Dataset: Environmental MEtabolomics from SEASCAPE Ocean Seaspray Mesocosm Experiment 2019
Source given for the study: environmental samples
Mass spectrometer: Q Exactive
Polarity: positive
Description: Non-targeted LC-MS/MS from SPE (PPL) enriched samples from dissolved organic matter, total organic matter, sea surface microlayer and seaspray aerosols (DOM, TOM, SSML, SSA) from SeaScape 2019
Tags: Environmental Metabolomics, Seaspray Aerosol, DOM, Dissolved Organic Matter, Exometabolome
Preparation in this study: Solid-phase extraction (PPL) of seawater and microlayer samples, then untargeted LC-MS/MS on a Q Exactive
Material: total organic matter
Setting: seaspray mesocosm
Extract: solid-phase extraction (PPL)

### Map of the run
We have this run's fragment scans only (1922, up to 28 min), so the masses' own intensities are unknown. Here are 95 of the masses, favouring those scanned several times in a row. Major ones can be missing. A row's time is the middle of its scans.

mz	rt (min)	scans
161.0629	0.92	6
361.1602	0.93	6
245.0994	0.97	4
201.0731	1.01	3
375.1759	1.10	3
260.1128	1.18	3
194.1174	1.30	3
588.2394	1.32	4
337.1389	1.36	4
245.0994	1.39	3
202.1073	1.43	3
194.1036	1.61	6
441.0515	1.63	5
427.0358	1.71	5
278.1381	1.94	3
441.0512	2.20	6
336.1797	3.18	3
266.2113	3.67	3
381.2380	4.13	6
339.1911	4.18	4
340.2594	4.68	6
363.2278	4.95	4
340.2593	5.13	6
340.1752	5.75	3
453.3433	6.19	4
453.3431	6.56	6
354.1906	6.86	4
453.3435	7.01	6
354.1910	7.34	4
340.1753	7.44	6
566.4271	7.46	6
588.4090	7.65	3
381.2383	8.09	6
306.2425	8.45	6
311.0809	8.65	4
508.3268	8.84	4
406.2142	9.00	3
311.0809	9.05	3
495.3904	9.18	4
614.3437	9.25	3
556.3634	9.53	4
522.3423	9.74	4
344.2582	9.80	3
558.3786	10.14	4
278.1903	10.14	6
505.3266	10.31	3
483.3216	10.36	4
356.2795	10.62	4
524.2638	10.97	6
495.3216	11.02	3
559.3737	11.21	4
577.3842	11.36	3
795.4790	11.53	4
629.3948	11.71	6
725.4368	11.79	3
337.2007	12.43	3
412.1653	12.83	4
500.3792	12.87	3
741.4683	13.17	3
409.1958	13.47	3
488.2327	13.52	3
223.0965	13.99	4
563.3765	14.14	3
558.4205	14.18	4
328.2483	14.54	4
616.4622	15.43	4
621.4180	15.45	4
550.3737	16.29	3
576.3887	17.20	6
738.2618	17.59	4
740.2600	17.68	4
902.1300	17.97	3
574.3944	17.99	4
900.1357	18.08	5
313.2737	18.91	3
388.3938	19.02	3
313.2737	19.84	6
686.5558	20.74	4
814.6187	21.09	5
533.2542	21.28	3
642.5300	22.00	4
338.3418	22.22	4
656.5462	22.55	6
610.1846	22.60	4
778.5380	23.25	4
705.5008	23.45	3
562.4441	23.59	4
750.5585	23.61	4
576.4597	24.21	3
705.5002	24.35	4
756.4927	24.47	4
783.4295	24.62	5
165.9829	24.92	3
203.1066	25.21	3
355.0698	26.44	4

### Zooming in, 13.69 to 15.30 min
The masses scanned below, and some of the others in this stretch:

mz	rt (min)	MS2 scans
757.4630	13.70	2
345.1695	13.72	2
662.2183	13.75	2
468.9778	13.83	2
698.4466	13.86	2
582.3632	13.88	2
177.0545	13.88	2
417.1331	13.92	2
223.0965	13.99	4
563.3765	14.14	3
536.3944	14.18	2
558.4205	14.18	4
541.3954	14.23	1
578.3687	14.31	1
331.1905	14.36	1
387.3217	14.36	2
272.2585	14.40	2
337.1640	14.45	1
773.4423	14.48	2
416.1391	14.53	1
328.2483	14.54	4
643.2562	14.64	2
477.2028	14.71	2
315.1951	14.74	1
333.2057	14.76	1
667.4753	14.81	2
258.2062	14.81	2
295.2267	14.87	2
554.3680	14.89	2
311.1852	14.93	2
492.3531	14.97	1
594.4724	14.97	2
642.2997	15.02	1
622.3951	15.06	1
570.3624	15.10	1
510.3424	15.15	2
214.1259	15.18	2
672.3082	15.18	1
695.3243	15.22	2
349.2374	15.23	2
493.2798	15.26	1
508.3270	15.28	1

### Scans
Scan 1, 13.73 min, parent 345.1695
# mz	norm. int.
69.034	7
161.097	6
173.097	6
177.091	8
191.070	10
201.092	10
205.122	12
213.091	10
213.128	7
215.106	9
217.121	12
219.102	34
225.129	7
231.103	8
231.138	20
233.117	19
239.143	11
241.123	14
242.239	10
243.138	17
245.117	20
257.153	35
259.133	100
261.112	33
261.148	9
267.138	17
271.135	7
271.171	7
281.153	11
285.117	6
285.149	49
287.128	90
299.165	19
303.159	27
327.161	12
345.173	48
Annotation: Composition C20H25O5+; not identified further. Estimated probability 1.00.
Peak assignments:
345.173 precursor
303.159 C18H23O4+ loss of C2H2O
299.165 C19H23O3+ loss of CH2O2
287.128 C17H19O4+ loss of C3H6O
285.149 C18H21O3+ loss of C2H4O2
281.153 C19H21O2+ loss of CH2O2 + H2O
267.138 C18H19O2+ loss of C2H6O3
261.148 C16H21O3+ loss of C4H4O2
261.112 C15H17O4+ loss of C5H8O
259.133 C16H19O3+ loss of C4H6O2
257.153 C17H21O2+ loss of C3H4O3
245.117 C15H17O3+
243.138 C16H19O2+
241.123 C16H17O2+
239.143 C17H19O+
233.117 C14H17O3+
231.138 C15H19O2+
219.102 C13H15O3+
217.121 C14H17O2+
215.106 C14H15O2+
213.128 C15H17O+
213.091 C14H13O2+
205.122 C13H17O2+
191.070 C11H11O3+
177.091 C11H13O2+
161.097 C11H13O+
69.034 C4H5O+

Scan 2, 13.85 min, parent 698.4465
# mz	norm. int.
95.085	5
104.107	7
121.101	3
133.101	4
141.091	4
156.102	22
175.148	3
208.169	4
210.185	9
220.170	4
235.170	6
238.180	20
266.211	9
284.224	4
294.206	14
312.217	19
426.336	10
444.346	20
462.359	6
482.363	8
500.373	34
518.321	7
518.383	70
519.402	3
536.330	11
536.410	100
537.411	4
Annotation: Losses from the precursor: C6H12O6 to 518.383. Fragments with one fitting formula: 156.102 C8H14NO2+, 104.107 C5H14NO+.

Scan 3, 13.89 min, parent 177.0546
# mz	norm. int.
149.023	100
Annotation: Tentatively Monoethyl phthalate, CCOC(=O)c1ccccc1C(=O)O (C10H10O4, [M+H-H2O]+). Estimated probability 0.63.
Structure candidates for C10H10O4 [M+H-H2O]+, most likely first:
Monoethyl phthalate, CCOC(=O)c1ccccc1C(=O)O: 0.63
none of these: 0.37
Peak assignments:
149.023 C8H5O3+ loss of C2H4

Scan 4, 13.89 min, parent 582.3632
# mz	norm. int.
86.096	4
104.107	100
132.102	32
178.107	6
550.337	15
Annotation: Tentative composition C31H52NO9+.
Peak assignments:
550.337 C30H48NO8+ loss of CH4O
178.107 C7H16NO4+
132.102 C6H14NO2+
104.107 C5H14NO+

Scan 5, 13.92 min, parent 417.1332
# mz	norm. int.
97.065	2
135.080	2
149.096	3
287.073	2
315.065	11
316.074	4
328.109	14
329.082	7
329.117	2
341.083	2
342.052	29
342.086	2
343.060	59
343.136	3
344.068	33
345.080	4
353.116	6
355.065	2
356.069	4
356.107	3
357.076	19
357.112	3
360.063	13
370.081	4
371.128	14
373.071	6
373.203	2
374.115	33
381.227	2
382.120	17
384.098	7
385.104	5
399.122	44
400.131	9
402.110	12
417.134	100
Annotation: Tentative composition C25H21O6+. Estimated probability 0.82.
Peak assignments:
417.134 precursor
402.110 C24H18O6+•
400.131 C25H20O5+•
399.122 C25H19O5+ loss of H2O
384.098 C24H16O5+•
382.120 C25H18O4+•
374.115 C23H18O5+•
373.071 C22H13O6+ loss of C3H8
371.128 C24H19O4+ loss of CH2O2
360.063 C21H12O6+•
357.112 C23H17O4+ loss of C2H4O2
357.076 C22H13O5+ loss of C3H8O
353.116 C24H17O3+ loss of CH2O2 + H2O
344.068 C21H12O5+•
343.060 C21H11O5+ loss of C4H10O
328.109 C22H16O3+•
315.065 C20H11O4+
149.096 C10H13O+

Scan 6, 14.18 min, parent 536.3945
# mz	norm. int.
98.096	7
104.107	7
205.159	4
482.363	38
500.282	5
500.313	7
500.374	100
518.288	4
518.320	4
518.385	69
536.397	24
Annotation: Composition C31H54NO6+; not identified further. Estimated probability 0.99.
Peak assignments:
536.397 precursor
518.385 C31H52NO5+ loss of H2O
500.374 C31H50NO4+ loss of 2 H2O
482.363 C31H48NO3+ loss of 3 H2O
205.159 C14H21O+
104.107 C5H14NO+
98.096 C6H12N+

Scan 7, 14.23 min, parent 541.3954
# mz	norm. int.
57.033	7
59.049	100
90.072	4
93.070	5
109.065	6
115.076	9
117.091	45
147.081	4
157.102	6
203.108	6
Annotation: PPG (9), CC(O)COC(C)COC(C)COC(C)COC(C)COC(C)COC(C)COC(C)COC(C)CO; C27H56O10, [M+H]+. No standard was run. Estimated probability 0.90.
Structure candidates for C27H56O10 [M+H]+, most likely first:
PPG (9), CC(O)COC(C)COC(C)COC(C)COC(C)COC(C)COC(C)COC(C)COC(C)CO: 0.90
none of these: 0.10
Peak assignments:
147.081 C10H11O+
117.091 C6H13O2+
115.076 C6H11O2+
109.065 C7H9O+
93.070 C7H9+
59.049 C3H7O+
57.033 C3H5O+

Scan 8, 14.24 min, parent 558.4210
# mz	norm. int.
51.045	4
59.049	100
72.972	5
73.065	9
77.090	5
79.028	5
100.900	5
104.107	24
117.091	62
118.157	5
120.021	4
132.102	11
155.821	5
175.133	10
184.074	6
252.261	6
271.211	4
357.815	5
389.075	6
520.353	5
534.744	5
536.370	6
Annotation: Appears at about the same time as scan 7, and the two masses fit one molecule, C27H56O10, as [M+H]+ there and [M+NH4]+ here. So this ion is probably C27H60NO10+.
Peak assignments:
175.133 C9H19O3+
117.091 C6H13O2+
73.065 C4H9O+
59.049 C3H7O+

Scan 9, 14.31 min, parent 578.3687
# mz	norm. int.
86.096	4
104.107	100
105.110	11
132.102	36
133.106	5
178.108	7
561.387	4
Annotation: Tentative composition C32H52NO8+. Estimated probability 0.52.
Peak assignments:
178.108 C7H16NO4+
132.102 C6H14NO2+
104.107 C5H14NO+

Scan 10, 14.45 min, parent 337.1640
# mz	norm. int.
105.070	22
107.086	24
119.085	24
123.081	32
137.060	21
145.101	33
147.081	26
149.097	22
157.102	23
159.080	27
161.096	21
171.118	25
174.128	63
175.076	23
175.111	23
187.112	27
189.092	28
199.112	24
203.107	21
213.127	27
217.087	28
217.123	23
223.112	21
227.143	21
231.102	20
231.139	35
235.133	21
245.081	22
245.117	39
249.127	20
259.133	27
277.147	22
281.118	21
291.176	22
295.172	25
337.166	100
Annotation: Ion C18H25O6+, likely [M+H]+ of C18H24O6; structure open. Estimated probability 0.75.
Structure candidates for C18H24O6 [M+H]+, most likely first:
6-acetoxy-2-methoxy-4-oxopseudoguai-11(13)-en-12,8-olide, C=C1C(=O)OC2CC(C)C3C(OC)CC(=O)C3(C)C(OC(C)=O)C12: 0.14
none of these: 0.86
Peak assignments:
337.166 precursor
259.133 C16H19O3+ loss of C2H6O3
245.117 C15H17O3+ loss of C3H8O3
235.133 C14H19O3+
231.102 C14H15O3+
227.143 C16H19O+
223.112 C16H15O+
217.123 C14H17O2+
213.127 C15H17O+
203.107 C13H15O2+
199.112 C14H15O+
189.092 C12H13O2+
187.112 C13H15O+
175.111 C12H15O+
175.076 C11H11O2+
171.118 C13H15+
161.096 C11H13O+
159.080 C11H11O+
157.102 C12H13+
149.097 C10H13O+
147.081 C10H11O+
145.101 C11H13+
137.060 C8H9O2+
123.081 C8H11O+
119.085 C9H11+
107.086 C8H11+
105.070 C8H9+

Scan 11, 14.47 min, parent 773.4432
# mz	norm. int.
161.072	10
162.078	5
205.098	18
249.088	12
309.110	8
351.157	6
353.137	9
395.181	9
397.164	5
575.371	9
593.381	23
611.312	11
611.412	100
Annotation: Tentative composition C41H66NaO12+. Estimated probability 0.76.
Peak assignments:
611.412 C32H60NaO9+
593.381 C35H54NaO6+
575.371 C35H52NaO5+
397.164 C23H25O6+
395.181 C31H23+
353.137 C19H22NaO5+
351.157 C20H24NaO4+
309.110 C17H18NaO4+
249.088 C15H14NaO2+

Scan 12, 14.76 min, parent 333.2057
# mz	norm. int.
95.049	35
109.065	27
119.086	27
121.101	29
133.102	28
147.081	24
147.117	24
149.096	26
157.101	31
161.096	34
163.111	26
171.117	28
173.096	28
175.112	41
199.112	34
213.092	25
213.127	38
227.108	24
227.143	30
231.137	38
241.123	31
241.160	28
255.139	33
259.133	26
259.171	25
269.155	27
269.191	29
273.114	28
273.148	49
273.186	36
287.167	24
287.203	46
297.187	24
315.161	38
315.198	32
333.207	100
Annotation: Composition C20H29O4+; not identified further. Estimated probability 0.99.
Peak assignments:
333.207 precursor
273.148 C17H21O3+ loss of C3H8O
259.133 C16H19O3+ loss of C4H10O
231.137 C15H19O2+
227.143 C16H19O+
213.127 C15H17O+
199.112 C14H15O+
175.112 C12H15O+
173.096 C12H13O+
171.117 C13H15+
163.111 C11H15O+
161.096 C11H13O+
157.101 C12H13+
149.096 C10H13O+
147.117 C11H15+
133.102 C10H13+
121.101 C9H13+
119.086 C9H11+
109.065 C7H9O+
95.049 C6H7O+

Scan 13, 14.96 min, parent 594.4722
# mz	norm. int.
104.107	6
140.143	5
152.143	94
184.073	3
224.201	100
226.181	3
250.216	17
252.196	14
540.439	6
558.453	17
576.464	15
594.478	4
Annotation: Composition C35H64NO6+; not identified further. Estimated probability 0.99.
Peak assignments:
594.478 precursor
576.464 C35H62NO5+ loss of H2O
558.453 C35H60NO4+ loss of 2 H2O
540.439 C35H58NO3+ loss of 3 H2O
252.196 C15H26NO2+
250.216 C16H28NO+
224.201 C14H26NO+
152.143 C10H18N+
140.143 C9H18N+
104.107 C5H14NO+

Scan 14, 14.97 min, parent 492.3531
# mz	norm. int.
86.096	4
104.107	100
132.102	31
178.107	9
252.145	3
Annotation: Tentative composition C25H50NO8+. Estimated probability 0.57.
Peak assignments:
178.107 C7H16NO4+
132.102 C6H14NO2+
104.107 C5H14NO+
86.096 C5H12N+

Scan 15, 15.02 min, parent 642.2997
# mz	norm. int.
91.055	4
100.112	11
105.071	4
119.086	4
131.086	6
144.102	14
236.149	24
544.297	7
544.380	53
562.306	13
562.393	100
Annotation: Fragments with one fitting formula: 144.102 C7H14NO2+, 131.086 C10H11+, 100.112 C6H14N+.

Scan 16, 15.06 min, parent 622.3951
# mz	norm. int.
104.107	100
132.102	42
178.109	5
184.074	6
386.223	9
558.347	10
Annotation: Fragments with one fitting formula: 132.102 C6H14NO2+, 104.107 C5H14NO+. Often a marker: 104.107 (choline); isomers are possible.

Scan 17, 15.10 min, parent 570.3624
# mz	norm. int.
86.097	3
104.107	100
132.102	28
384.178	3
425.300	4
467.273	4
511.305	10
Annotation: Fragments with one fitting formula: 132.102 C6H14NO2+, 104.107 C5H14NO+. Often a marker: 104.107 (choline); isomers are possible.

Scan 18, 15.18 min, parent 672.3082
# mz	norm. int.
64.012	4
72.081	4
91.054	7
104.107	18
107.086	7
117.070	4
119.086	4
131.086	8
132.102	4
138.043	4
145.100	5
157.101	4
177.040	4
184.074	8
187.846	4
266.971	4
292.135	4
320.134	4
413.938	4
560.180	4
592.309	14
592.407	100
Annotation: Fragments with one fitting formula: 131.086 C10H11+, 107.086 C8H11+, 104.107 C5H14NO+, 91.054 C7H7+. Often a marker: 104.107 (choline); isomers are possible.

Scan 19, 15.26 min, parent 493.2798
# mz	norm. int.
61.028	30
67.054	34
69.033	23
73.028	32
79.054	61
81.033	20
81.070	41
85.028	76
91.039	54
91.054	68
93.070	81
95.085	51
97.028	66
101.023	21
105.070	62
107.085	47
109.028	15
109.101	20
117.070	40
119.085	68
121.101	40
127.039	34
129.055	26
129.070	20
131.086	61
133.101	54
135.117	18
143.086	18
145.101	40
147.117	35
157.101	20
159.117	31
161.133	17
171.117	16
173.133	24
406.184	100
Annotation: Composition C27H41O8+; not identified further. Estimated probability 0.97.
Peak assignments:
173.133 C13H17+
171.117 C13H15+
161.133 C12H17+
159.117 C12H15+
157.101 C12H13+
147.117 C11H15+
145.101 C11H13+
143.086 C11H11+
135.117 C10H15+
133.101 C10H13+
131.086 C10H11+
129.070 C10H9+
129.055 C6H9O3+
127.039 C6H7O3+
121.101 C9H13+
119.085 C9H11+
117.070 C9H9+
109.101 C8H13+
109.028 C6H5O2+
107.085 C8H11+
105.070 C8H9+
101.023 C4H5O3+
97.028 C5H5O2+
95.085 C7H11+
93.070 C7H9+
91.054 C7H7+
91.039 C3H7O3+
85.028 C4H5O2+
81.070 C6H9+
81.033 C5H5O+
79.054 C6H7+
73.028 C3H5O2+
69.033 C4H5O+
67.054 C5H7+
61.028 C2H5O2+

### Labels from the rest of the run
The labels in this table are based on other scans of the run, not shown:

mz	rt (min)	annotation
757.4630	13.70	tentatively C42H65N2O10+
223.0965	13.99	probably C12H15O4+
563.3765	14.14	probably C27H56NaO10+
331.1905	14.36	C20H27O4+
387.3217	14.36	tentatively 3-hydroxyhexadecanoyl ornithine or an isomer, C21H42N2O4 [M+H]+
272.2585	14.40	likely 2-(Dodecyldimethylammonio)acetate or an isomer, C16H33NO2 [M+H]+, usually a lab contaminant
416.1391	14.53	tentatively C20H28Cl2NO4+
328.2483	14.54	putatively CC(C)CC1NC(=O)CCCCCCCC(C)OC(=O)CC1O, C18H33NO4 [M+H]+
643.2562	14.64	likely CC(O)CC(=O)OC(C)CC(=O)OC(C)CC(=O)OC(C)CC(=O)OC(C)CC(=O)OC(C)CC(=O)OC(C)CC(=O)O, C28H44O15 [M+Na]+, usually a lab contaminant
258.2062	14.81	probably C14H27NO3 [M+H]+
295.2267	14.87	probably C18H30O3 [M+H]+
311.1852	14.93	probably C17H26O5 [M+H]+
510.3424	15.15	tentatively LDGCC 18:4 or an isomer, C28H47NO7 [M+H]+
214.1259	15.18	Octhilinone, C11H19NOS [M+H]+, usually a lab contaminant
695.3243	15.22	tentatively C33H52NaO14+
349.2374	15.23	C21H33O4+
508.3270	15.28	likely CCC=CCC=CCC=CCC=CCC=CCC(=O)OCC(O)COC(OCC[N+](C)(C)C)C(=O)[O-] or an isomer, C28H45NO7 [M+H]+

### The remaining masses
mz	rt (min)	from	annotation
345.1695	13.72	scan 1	C20H25O5+
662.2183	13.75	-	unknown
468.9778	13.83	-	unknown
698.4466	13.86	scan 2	unknown
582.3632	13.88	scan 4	tentatively C31H52NO9+
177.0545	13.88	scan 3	tentatively Monoethyl phthalate, C10H10O4 [M+H-H2O]+, usually a lab contaminant
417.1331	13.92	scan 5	tentatively C25H21O6+
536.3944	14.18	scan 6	C31H54NO6+
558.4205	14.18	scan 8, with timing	probably [M+NH4]+ of the molecule that gives 541.3954 (PPG (9)), usually a lab contaminant
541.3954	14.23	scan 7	PPG (9), C27H56O10 [M+H]+, usually a lab contaminant
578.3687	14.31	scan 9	tentatively C32H52NO8+
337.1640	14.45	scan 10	probably C18H24O6 [M+H]+
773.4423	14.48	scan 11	tentatively C41H66NaO12+
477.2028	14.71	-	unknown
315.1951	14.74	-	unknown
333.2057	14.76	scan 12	C20H29O4+
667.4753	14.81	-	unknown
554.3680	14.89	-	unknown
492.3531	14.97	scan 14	tentatively C25H50NO8+
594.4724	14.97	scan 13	C35H64NO6+
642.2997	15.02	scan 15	unknown
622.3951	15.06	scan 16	unknown
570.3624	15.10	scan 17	unknown
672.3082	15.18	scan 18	unknown
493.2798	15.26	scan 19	C27H41O8+

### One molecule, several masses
- At 14.23 min, 2 masses probably come from one molecule, PPG (9) (C27H56O10), usually a lab contaminant: 541.3954 [M+H]+ and 558.4205 [M+NH4]+.